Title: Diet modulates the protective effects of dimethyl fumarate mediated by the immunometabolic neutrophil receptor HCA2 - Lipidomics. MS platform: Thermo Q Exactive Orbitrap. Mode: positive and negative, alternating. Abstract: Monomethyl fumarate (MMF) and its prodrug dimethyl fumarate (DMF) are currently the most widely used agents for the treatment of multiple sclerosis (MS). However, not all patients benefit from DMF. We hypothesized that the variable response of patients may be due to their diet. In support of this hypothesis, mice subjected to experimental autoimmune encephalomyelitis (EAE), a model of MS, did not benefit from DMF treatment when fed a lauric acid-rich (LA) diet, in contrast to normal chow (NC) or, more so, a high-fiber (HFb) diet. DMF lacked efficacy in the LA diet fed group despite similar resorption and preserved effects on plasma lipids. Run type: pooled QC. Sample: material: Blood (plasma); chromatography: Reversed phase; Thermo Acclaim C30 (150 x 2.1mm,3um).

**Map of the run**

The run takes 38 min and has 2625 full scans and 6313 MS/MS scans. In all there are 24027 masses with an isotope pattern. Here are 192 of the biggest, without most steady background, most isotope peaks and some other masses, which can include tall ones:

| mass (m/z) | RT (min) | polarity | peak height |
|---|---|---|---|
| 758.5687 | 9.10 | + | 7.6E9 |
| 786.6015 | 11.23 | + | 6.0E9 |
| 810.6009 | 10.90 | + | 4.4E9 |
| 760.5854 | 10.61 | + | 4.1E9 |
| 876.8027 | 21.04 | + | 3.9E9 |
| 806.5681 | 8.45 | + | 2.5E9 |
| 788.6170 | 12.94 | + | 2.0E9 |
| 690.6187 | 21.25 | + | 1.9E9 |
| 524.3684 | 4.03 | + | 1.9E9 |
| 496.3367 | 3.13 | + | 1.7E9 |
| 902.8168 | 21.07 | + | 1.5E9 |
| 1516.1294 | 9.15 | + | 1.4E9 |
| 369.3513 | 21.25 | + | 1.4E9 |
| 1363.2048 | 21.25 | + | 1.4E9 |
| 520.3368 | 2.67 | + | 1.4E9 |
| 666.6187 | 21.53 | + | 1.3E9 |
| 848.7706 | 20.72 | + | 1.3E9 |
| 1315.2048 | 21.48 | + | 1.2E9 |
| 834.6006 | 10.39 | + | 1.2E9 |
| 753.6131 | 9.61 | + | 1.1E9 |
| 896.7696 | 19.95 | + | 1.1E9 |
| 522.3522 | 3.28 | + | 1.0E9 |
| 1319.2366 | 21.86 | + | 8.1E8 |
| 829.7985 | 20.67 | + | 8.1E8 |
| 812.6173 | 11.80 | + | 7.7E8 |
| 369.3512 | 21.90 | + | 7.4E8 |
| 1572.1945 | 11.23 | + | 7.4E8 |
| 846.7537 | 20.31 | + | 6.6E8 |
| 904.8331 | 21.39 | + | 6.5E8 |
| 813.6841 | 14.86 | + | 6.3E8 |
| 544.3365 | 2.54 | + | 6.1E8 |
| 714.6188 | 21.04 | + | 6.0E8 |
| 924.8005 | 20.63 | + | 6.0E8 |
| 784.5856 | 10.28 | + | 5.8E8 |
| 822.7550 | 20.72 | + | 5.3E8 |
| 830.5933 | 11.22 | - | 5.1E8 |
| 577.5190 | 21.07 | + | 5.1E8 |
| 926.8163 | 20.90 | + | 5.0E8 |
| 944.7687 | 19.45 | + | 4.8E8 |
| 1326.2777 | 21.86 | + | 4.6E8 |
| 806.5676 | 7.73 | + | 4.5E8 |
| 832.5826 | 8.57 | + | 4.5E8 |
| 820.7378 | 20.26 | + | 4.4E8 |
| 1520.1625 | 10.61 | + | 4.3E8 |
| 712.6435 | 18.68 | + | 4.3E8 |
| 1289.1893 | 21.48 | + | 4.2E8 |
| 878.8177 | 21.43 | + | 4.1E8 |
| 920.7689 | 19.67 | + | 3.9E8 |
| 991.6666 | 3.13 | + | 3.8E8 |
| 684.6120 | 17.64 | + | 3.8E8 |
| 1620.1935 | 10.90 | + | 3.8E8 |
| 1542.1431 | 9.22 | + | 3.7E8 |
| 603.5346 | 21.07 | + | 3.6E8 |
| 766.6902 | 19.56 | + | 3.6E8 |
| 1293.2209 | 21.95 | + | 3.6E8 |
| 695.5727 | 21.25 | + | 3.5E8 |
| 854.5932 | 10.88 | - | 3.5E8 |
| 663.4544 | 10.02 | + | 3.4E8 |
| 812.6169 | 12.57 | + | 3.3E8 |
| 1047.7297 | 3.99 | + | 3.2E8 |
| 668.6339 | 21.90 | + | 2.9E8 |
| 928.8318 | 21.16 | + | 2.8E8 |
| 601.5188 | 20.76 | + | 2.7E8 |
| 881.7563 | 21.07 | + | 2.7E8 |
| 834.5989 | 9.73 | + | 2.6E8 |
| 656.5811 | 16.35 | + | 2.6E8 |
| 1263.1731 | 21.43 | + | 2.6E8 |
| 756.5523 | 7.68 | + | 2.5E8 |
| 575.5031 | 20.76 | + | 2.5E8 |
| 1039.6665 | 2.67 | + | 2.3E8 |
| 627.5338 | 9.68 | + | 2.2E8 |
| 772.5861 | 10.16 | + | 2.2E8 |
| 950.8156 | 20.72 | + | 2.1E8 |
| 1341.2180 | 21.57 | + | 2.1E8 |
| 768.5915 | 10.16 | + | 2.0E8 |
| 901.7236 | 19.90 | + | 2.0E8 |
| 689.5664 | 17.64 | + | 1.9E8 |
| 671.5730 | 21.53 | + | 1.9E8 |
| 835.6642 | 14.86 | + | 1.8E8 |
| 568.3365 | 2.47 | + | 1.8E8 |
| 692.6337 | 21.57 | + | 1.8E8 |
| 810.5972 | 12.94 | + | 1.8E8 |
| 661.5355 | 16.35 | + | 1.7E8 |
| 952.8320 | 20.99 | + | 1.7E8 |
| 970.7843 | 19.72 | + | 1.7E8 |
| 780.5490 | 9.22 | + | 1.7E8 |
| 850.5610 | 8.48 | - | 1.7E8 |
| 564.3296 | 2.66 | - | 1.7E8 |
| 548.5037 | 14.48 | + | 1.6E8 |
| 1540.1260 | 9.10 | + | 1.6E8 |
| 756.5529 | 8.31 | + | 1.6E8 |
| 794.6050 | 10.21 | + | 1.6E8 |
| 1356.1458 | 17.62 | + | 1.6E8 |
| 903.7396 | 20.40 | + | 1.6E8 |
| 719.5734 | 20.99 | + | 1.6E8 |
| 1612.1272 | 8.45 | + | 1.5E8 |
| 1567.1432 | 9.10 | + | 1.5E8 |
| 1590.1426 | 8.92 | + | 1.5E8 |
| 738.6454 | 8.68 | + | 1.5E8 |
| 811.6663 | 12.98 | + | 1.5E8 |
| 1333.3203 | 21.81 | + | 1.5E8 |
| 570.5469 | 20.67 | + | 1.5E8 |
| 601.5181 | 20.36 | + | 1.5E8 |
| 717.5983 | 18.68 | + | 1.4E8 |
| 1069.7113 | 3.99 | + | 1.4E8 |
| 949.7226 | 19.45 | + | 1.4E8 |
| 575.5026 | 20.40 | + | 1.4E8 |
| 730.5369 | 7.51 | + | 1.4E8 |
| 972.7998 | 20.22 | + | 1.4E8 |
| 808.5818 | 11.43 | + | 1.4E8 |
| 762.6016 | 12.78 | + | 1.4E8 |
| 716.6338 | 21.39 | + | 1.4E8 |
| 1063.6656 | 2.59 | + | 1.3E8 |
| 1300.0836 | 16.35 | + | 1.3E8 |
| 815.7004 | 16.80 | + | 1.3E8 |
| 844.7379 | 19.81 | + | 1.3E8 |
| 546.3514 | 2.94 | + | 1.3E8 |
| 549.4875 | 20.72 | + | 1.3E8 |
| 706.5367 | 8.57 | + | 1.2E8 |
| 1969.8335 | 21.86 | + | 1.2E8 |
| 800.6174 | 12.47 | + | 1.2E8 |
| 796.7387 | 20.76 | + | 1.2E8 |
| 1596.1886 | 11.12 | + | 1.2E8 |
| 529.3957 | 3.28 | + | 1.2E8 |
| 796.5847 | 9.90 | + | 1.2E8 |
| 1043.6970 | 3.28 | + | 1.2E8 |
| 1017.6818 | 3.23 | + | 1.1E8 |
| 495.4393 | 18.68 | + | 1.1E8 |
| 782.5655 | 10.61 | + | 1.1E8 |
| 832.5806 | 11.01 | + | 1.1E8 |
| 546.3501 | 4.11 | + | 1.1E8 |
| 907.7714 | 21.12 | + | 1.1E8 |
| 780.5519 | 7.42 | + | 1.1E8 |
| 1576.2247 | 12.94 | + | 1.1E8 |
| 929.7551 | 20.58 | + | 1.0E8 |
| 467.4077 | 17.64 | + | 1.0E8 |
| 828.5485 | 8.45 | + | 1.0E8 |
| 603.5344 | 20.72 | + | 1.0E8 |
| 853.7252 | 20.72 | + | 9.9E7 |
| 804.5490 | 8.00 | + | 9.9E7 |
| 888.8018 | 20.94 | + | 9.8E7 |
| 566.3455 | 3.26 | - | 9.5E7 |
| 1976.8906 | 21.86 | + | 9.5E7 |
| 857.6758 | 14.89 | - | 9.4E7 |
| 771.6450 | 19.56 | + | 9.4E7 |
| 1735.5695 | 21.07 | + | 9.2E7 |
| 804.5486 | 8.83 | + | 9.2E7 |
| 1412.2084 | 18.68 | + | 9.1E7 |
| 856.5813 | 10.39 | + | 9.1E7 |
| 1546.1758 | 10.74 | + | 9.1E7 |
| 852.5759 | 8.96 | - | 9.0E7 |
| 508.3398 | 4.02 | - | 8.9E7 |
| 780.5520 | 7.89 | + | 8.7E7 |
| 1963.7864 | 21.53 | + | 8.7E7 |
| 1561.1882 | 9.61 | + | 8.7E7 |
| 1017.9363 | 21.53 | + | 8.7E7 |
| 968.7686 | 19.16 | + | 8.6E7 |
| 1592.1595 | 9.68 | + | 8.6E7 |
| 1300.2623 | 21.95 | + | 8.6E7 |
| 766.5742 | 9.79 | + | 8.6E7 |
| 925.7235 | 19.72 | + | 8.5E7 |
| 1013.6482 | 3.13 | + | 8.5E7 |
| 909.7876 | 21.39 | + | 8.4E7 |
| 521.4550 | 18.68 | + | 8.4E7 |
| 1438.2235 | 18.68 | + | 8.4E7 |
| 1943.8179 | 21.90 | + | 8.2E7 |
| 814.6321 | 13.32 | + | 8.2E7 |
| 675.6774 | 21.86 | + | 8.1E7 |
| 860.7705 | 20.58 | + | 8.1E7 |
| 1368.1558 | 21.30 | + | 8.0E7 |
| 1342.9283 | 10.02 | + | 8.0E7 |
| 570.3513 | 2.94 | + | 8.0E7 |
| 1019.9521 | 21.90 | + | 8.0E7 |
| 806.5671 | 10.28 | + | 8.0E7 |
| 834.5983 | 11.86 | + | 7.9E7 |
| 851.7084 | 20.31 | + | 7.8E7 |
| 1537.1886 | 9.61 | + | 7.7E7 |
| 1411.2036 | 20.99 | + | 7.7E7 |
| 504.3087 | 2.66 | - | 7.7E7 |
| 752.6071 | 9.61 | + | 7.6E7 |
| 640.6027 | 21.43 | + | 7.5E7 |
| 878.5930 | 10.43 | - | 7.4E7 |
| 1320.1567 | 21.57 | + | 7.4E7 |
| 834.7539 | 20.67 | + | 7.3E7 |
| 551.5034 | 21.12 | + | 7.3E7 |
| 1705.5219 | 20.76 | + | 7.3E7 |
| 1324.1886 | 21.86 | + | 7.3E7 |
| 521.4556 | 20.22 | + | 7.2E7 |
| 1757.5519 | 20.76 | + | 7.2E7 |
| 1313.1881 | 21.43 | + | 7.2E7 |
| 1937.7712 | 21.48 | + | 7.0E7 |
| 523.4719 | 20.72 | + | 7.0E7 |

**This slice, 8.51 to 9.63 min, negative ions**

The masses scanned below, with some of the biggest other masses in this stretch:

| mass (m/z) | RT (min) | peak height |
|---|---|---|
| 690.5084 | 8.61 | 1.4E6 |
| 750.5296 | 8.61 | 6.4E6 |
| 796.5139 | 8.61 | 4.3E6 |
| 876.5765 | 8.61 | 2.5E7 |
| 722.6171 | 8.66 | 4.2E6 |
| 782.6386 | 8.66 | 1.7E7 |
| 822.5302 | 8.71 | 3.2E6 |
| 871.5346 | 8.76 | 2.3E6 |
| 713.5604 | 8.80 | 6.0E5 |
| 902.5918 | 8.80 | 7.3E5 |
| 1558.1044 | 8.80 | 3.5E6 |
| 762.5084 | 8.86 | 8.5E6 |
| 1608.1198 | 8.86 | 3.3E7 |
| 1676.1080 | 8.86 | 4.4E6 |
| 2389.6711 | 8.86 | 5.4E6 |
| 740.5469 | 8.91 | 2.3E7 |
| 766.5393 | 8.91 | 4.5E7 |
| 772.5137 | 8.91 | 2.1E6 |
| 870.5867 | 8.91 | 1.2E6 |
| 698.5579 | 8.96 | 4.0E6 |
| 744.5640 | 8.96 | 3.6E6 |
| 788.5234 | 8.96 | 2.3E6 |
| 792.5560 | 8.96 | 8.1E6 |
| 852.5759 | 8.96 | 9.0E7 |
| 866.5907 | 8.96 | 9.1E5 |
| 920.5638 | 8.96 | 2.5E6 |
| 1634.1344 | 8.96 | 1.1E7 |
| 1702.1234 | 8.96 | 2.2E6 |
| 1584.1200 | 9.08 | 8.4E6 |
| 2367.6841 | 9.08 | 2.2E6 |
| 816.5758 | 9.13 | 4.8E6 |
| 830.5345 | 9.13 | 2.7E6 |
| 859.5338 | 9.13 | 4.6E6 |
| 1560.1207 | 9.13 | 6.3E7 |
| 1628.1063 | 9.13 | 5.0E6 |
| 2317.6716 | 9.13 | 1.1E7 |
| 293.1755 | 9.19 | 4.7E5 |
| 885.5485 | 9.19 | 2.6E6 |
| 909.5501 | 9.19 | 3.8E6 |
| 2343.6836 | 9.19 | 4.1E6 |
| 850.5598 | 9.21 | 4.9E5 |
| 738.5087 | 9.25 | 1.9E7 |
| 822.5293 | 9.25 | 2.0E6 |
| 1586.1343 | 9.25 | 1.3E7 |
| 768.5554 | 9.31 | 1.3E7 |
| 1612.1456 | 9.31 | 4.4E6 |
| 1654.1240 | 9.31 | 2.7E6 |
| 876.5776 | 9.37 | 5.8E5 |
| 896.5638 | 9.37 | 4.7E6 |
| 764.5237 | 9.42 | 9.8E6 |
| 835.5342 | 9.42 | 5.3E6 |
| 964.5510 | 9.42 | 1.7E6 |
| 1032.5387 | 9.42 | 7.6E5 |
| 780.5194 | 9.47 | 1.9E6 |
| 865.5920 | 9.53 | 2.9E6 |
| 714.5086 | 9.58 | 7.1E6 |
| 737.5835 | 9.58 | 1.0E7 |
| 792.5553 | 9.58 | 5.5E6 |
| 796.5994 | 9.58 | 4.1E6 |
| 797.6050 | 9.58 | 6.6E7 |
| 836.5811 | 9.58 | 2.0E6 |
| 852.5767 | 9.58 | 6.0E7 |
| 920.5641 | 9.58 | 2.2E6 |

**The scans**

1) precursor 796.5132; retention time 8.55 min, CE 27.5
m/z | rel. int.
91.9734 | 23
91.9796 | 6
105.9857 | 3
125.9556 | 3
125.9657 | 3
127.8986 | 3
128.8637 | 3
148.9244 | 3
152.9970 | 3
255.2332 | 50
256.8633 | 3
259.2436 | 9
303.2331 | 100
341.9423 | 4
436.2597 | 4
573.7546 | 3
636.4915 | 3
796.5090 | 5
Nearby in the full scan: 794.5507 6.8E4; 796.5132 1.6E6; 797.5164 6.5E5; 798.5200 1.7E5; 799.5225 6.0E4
C43H75NO10P-; most likely C43H76NO10P as [M-H]-. No structure assigned. Estimated probability 0.73. Likely class: Glycerophospholipids.
Peak assignments: 255.2332 C16H31O2- | 259.2436 C19H31- | 303.2331 C20H31O2- | 796.5090 precursor

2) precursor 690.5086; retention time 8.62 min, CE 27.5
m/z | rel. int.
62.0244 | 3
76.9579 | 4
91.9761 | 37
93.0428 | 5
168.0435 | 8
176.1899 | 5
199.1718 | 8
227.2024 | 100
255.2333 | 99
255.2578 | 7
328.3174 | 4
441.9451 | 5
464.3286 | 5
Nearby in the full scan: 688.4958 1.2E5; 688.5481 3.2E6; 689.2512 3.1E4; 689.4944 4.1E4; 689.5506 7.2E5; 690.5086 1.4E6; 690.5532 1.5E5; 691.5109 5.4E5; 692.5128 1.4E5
C37H73NO8P-; most likely C37H74NO8P as [M-H]-. No structure assigned. Estimated probability 0.85. Likely class: Glycerophospholipids.
Peak assignments: 168.0435 C4H11NO4P- | 199.1718 C12H23O2- | 227.2024 C14H27O2- | 255.2333 C16H31O2-

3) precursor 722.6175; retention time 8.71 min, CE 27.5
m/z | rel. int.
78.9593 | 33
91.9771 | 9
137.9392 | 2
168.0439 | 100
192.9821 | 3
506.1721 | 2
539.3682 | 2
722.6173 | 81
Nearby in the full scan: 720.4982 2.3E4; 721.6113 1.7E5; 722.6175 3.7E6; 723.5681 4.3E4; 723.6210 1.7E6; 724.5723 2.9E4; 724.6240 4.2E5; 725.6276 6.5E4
Candidate ion formulas, none certain: C39H85N3O6P- 0.24.

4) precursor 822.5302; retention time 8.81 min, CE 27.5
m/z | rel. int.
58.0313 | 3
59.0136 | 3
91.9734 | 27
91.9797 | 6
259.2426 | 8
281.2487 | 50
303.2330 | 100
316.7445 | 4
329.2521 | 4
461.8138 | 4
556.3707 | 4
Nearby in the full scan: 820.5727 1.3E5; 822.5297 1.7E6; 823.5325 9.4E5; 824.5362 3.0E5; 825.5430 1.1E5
Probably PS 39:5, C45H78NO10P, as [M-H]-. Estimated probability 0.85.
Peak assignments: 259.2426 C19H31- | 281.2487 C18H33O2- | 303.2330 C20H31O2-

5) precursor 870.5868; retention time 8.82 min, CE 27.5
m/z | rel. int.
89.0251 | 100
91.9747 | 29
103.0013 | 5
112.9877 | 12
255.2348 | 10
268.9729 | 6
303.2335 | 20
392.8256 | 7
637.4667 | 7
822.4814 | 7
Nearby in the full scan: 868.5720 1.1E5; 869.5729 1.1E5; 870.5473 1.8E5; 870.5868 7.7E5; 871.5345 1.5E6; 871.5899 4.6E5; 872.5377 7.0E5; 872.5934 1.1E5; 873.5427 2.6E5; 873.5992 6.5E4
Tentative composition C47H85NO11P-. Another ion of the same compound would help confirm this. Estimated probability 0.86.
Peak assignments: 89.0251 C3H5O3- | 112.9877 C4HO4- | 255.2348 C16H31O2- | 268.9729 C6H6O10P- | 303.2335 C20H31O2-

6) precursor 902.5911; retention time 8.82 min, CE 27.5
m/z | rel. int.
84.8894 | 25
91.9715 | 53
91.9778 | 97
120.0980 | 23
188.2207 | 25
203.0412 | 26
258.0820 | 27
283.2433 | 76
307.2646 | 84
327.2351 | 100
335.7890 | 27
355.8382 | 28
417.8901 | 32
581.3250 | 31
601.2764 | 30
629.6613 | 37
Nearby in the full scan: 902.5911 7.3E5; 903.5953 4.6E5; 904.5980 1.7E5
A weak lead: PC 42:8, C50H84NO8P, [M+HCOO]-.

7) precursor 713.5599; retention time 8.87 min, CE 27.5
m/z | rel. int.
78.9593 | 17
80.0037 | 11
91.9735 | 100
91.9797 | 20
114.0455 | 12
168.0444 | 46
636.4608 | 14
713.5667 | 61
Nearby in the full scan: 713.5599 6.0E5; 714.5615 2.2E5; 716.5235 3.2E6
Tentative composition C40H78N2O6P-.

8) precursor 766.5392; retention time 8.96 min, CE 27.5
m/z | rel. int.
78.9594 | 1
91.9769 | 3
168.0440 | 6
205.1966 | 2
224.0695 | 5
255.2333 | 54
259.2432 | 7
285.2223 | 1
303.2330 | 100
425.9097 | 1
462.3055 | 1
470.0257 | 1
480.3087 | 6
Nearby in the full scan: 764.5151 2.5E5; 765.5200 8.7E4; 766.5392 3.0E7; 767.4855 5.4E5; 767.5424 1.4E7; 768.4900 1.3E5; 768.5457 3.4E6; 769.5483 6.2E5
C43H77NO8P-; most likely C43H78NO8P as [M-H]-. No structure assigned. Estimated probability 1.00. Likely class: Glycerophospholipids.
Structure candidates for C43H78NO8P [M-H]-, most likely first: 0.17 CCCCCC=CCC=CCC=CCC=CCCCC(=O)OC(COC(=O)CCCCCCCCCCCCCCC)COP(=O)(O)OCCN(C)C | 0.06 CCC=CCC=CCC=CCC=CCCCCCCC(=O)OCC(COP(=O)(O)OCCN(C)C)OC(=O)CCCCCCCCCCCCCCC | 0.77 something else
Peak assignments: 168.0440 C4H11NO4P- | 224.0695 C7H15NO5P- | 255.2333 C16H31O2- | 259.2432 C19H31- | 303.2330 C20H31O2- | 480.3087 C23H47NO7P-

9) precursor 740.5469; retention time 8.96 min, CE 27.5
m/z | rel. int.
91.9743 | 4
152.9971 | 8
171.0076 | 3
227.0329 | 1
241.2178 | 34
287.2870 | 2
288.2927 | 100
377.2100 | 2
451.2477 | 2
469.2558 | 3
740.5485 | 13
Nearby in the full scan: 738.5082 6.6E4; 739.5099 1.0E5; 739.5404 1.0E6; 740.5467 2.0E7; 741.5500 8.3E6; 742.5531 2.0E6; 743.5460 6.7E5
Candidate ion formulas, none certain: C38H79NO10P- 0.65. Under C38H79NO10P-: fragments: 288.2927 C17H38NO2-, 241.2178 C15H29O2-, 152.9971 C3H6O5P-.

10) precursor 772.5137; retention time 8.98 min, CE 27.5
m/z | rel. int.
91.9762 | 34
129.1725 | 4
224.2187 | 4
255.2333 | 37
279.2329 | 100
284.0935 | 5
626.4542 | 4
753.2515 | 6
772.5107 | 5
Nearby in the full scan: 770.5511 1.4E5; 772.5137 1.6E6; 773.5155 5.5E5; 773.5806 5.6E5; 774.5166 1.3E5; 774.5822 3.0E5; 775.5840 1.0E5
Probably PS 35:2, C41H76NO10P, as [M-H]-. Estimated probability 0.71.
Peak assignments: 255.2333 C16H31O2- | 279.2329 C18H31O2- | 772.5107 precursor

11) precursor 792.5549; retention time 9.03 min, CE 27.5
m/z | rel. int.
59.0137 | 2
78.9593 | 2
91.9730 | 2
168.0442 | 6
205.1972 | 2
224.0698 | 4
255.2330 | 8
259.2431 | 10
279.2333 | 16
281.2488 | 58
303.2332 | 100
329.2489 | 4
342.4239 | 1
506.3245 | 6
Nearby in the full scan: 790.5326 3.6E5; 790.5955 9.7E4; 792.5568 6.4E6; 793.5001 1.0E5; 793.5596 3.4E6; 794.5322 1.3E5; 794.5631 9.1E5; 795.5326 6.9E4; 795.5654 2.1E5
C45H79NO8P-; most likely C45H80NO8P as [M-H]-. No structure assigned. Estimated probability 0.98. Likely class: Glycerophospholipids.
Structure candidates for C45H80NO8P [M-H]-, most likely first: 0.24 PE-NMe2(18:1(9Z)/20:4(5Z,8Z,11Z,14Z)), CCCCCC=CCC=CCC=CCC=CCCCC(=O)OC(COC(=O)CCCCCCCC=CCCCCCCCC)COP(=O)(O)OCCN(C)C | 0.14 PE-NMe2(20:4(5Z,8Z,11Z,14Z)/18:1(9Z)), CCCCCC=CCC=CCC=CCC=CCCCC(=O)OCC(COP(=O)(O)OCCN(C)C)OC(=O)CCCCCCCC=CCCCCCCCC | 0.62 something else
Peak assignments: 168.0442 C4H11NO4P- | 224.0698 C7H15NO5P- | 255.2330 C16H31O2- | 259.2431 C19H31- | 279.2333 C18H31O2- | 281.2488 C18H33O2- | 303.2332 C20H31O2- | 329.2489 C22H33O2- | 506.3245 C25H49NO7P-

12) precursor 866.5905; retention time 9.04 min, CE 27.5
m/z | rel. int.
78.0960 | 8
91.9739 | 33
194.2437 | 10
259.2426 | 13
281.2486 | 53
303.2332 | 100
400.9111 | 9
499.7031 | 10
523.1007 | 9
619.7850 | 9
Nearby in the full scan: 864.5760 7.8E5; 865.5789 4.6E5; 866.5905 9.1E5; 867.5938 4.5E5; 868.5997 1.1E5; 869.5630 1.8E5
Composition C48H85NO10P-; not identified further. Estimated probability 0.97. Likely class: Glycerophospholipids. This scan alone may not settle the call.
Peak assignments: 259.2426 C19H31- | 281.2486 C18H33O2- | 303.2332 C20H31O2-

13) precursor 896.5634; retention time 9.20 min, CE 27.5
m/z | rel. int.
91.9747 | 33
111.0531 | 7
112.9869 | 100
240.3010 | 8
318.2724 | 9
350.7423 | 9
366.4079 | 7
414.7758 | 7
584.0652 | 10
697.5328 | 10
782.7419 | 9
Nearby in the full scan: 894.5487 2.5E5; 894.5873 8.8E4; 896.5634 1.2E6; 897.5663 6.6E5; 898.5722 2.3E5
Tentative composition C48H83NO12P-. Another ion of the same compound would help confirm this.

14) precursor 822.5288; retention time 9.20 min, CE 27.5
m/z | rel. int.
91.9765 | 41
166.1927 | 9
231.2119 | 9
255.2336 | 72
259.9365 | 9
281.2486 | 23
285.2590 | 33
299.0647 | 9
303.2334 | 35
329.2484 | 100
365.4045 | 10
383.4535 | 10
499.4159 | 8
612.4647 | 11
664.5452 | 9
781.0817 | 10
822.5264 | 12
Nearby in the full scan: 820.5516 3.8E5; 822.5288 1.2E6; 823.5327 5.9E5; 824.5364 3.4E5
C45H77NO10P-; most likely C45H78NO10P as [M-H]-. No structure assigned. Estimated probability 0.87. Likely class: Glycerophospholipids.
Peak assignments: 231.2119 C17H27- | 255.2336 C16H31O2- | 281.2486 C18H33O2- | 285.2590 C21H33- | 303.2334 C20H31O2- | 329.2484 C22H33O2- | 499.4159 C33H55O3- | 822.5264 precursor

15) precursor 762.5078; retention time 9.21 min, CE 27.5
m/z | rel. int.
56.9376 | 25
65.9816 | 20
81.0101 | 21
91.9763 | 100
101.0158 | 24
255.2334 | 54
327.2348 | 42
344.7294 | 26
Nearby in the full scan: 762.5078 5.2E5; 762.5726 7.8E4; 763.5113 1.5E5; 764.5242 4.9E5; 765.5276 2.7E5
Probably PE 38:6, C43H74NO8P, as [M-H]-. Estimated probability 0.72.
Peak assignments: 255.2334 C16H31O2- | 327.2348 C22H31O2-

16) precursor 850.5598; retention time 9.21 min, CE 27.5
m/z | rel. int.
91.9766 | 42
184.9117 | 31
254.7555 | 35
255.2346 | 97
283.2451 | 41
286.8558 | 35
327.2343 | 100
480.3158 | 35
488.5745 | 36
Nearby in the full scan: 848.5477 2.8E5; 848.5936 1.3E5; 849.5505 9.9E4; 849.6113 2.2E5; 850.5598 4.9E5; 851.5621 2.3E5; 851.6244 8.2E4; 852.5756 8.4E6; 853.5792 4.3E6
C47H81NO10P-; most likely C46H80NO8P as [M+HCOO]-. No structure assigned. Estimated probability 0.79. Likely class: Glycerophospholipids.
Peak assignments: 255.2346 C16H31O2- | 283.2451 C21H31-

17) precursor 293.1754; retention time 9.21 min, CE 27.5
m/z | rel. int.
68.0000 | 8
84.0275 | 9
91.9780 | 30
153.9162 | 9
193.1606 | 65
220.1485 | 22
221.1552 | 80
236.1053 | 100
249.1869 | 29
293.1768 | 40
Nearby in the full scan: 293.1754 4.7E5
[M-H]- of C17H26O4; probably CC(C)(C)C1=CC(O)(CCC(=O)O)C=C(C(C)(C)C)C1=O or a near isomer. Estimated probability 0.79. Likely class: Prenol lipids.
Structure candidates for C17H26O4 [M-H]-, most likely first: 0.43 CC(C)(C)C1=CC(O)(CCC(=O)O)C=C(C(C)(C)C)C1=O | 0.57 something else
Peak assignments: 193.1606 C13H21O- | 221.1552 C14H21O2- loss of C3H4O2 | 249.1869 C16H25O2- loss of CO2 | 293.1768 precursor

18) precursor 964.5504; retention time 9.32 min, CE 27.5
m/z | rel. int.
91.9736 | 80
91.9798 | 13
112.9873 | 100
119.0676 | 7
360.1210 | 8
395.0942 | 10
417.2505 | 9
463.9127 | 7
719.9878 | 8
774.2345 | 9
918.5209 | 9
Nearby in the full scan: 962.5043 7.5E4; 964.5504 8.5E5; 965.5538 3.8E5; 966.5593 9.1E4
Tentative composition C49H82F3NO12P-. Another ion of the same compound would help confirm this. Estimated probability 0.76.
Peak assignments: 112.9873 C4HO4- | 119.0676 C6H9F2- | 918.5209 C47H76F3NO11P- loss of C2H6O

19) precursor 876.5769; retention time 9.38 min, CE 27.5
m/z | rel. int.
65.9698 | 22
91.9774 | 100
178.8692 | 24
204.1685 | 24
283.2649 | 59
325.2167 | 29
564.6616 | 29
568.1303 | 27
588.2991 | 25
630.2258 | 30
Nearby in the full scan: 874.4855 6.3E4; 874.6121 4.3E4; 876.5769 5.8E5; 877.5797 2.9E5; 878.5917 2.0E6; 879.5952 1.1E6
Tentative composition C47H84NNaO10P-. Another ion of the same compound would help confirm this. Much of the strong signal is not assigned to this ion.

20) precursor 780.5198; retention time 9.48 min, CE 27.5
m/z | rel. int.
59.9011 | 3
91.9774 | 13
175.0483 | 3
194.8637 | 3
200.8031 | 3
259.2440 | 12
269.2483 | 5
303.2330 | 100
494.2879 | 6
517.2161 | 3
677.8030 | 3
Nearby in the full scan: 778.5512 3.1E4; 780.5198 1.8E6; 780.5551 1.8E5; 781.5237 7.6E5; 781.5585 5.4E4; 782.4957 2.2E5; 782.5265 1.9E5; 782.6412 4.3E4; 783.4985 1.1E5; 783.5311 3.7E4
Tentative composition C43H75NO9P-. Estimated probability 0.66.
Structure candidates for C43H76NO9P [M-H]-, most likely first: 0.21 CCCCCC=CCC=CCC=CCC=CCCCC(=O)OC(COC(C)=O)COP(=O)(O)OCCNC(=O)CCCCCCCCCCCCCCC | 0.08 CCCCCC=CCC=CCC=CCC=CCCCC(=O)OCC(COP(=O)(O)OCCNC(=O)CCCCCCCCCCCCCCC)OC(C)=O | 0.71 something else
Peak assignments: 259.2440 C19H31- | 269.2483 C17H33O2- | 303.2330 C20H31O2- | 494.2879 C23H45NO8P-

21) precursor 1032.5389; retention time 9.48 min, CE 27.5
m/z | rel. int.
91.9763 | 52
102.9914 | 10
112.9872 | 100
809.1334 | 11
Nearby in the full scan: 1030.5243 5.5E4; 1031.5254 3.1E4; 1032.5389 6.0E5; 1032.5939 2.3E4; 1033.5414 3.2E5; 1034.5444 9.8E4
[M-H]- of C50H83NO21; probably Tomatine, CC1CCC2(NC1)OC1CC3C4CCC5CC(OC6OC(CO)C(OC7OC(CO)C(O)C(OC8OCC(O)C(O)C8O)C7OC7OC(CO)C(O)C(O)C7O)C(O)C6O)CCC5(C)C4CCC3(C)C1C2C or a near isomer. Estimated probability 0.80.
Structure candidates for C50H83NO21 [M-H]-, most likely first: 0.38 Tomatine, CC1CCC2(NC1)OC1CC3C4CCC5CC(OC6OC(CO)C(OC7OC(CO)C(O)C(OC8OCC(O)C(O)C8O)C7OC7OC(CO)C(O)C(O)C7O)C(O)C6O)CCC5(C)C4CCC3(C)C1C2C | 0.62 something else
Peak assignments: 112.9872 C4HO4-

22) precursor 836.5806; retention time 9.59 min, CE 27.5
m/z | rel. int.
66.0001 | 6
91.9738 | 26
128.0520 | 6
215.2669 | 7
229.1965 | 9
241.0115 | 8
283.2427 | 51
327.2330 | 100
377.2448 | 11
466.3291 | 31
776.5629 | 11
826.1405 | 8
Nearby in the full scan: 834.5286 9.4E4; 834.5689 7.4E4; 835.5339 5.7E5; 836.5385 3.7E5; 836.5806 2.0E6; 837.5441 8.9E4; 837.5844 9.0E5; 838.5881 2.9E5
Probably PC O-38:6, C46H82NO7P, as [M+HCOO]-. Estimated probability 0.74.
Peak assignments: 128.0520 C9H6N- | 229.1965 C17H25- | 241.0115 C6H10O8P- | 283.2427 C21H31- | 466.3291 C23H49NO6P- | 776.5629 C45H79NO7P- loss of C2H4O2

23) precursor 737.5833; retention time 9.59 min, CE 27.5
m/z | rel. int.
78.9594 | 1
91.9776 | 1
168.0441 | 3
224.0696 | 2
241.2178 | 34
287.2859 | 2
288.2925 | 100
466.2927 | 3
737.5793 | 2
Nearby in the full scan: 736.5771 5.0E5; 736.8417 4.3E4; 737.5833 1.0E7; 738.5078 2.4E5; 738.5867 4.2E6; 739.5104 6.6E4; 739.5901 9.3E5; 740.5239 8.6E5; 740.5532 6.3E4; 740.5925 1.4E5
Candidate ion formulas, none certain: C39H82N2O8P- 0.22.

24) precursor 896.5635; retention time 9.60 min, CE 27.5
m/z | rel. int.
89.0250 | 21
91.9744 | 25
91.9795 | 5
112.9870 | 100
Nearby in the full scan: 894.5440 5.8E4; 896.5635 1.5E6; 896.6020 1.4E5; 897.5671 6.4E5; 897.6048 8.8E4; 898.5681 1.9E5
Tentative composition C48H83NO12P-. Another ion of the same compound would help confirm this.

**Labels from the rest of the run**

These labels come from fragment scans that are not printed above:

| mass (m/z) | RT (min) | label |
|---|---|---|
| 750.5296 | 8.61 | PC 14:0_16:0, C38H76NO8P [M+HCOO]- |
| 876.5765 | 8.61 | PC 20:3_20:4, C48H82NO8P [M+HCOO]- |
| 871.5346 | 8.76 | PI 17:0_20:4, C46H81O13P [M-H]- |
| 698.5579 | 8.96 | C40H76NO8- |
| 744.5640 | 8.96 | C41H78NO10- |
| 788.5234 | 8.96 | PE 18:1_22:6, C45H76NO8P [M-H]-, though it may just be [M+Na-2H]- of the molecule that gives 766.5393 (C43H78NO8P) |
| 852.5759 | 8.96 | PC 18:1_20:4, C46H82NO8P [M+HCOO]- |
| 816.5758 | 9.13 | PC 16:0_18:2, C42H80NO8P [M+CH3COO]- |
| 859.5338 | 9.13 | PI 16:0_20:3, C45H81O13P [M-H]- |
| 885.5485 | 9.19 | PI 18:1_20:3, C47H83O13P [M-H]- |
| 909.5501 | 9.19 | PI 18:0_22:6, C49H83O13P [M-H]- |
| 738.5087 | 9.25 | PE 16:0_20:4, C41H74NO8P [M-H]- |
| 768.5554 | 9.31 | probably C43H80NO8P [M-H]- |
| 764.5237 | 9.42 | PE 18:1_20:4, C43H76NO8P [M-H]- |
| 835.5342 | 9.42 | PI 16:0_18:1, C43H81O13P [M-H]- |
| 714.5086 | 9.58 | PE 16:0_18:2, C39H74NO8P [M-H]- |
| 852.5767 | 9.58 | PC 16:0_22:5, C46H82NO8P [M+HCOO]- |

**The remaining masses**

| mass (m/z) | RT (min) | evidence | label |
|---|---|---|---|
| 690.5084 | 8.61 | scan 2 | probably C37H74NO8P [M-H]- |
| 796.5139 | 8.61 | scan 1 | probably C43H76NO10P [M-H]- |
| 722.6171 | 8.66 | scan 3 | unlabelled |
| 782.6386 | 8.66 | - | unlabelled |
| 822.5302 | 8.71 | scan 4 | likely PS 39:5, C45H78NO10P [M-H]- |
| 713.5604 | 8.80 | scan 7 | tentatively C40H78N2O6P- |
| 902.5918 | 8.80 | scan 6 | tentatively PC 42:8, C50H84NO8P [M+HCOO]- |
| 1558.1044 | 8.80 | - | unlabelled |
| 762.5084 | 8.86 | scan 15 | likely PE 38:6, C43H74NO8P [M-H]- |
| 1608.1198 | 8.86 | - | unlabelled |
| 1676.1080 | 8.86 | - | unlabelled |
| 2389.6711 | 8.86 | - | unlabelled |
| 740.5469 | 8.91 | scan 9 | unlabelled |
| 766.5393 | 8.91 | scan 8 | probably C43H78NO8P [M-H]- |
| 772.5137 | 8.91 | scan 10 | likely PS 35:2, C41H76NO10P [M-H]- |
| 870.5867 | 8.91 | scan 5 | tentatively C47H85NO11P- |
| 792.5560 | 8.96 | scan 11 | probably C45H80NO8P [M-H]- |
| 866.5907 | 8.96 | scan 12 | probably C48H85NO10P- |
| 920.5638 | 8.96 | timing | probably [M+HCOO+HCOONa]- of the molecule that gives 852.5759 (PC 18:1_20:4) |
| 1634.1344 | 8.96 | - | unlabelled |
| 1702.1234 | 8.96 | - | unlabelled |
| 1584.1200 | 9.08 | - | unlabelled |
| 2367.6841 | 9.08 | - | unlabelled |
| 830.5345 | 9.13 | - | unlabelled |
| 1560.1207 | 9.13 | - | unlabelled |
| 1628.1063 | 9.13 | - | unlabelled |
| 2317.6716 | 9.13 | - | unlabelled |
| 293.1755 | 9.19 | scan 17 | likely CC(C)(C)C1=CC(O)(CCC(=O)O)C=C(C(C)(C)C)C1=O or an isomer, C17H26O4 [M-H]-, usually a lab contaminant |
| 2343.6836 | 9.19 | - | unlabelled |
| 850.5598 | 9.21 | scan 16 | probably C46H80NO8P [M+HCOO]- |
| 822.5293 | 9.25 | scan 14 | probably C45H78NO10P [M-H]- |
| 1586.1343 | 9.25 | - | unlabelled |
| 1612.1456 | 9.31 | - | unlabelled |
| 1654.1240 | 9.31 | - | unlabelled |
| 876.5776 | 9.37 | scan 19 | tentatively C47H84NNaO10P- (the spectrum may be mixed) |
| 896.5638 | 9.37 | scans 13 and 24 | tentatively C48H83NO12P- |
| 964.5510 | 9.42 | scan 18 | tentatively C49H82F3NO12P- |
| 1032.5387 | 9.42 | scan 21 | likely Tomatine or an isomer, C50H83NO21 [M-H]- |
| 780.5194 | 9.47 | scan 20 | tentatively C43H75NO9P- |
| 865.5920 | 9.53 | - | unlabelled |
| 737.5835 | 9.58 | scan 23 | unlabelled |
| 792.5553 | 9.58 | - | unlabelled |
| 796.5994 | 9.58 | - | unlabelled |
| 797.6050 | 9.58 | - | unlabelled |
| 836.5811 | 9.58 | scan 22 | likely PC O-38:6, C46H82NO7P [M+HCOO]- |
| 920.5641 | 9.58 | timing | probably [M+HCOO+HCOONa]- of the molecule that gives 852.5767 (PC 16:0_22:5) |

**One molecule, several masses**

- At 8.96 min, 2 masses probably come from one molecule, PC 18:1_20:4 (C46H82NO8P): 852.5759 [M+HCOO]- and 920.5638 [M+HCOO+HCOONa]-.
- At 9.58 min, 2 masses probably come from one molecule, PC 16:0_22:5 (C46H82NO8P): 852.5767 [M+HCOO]- and 920.5641 [M+HCOO+HCOONa]-.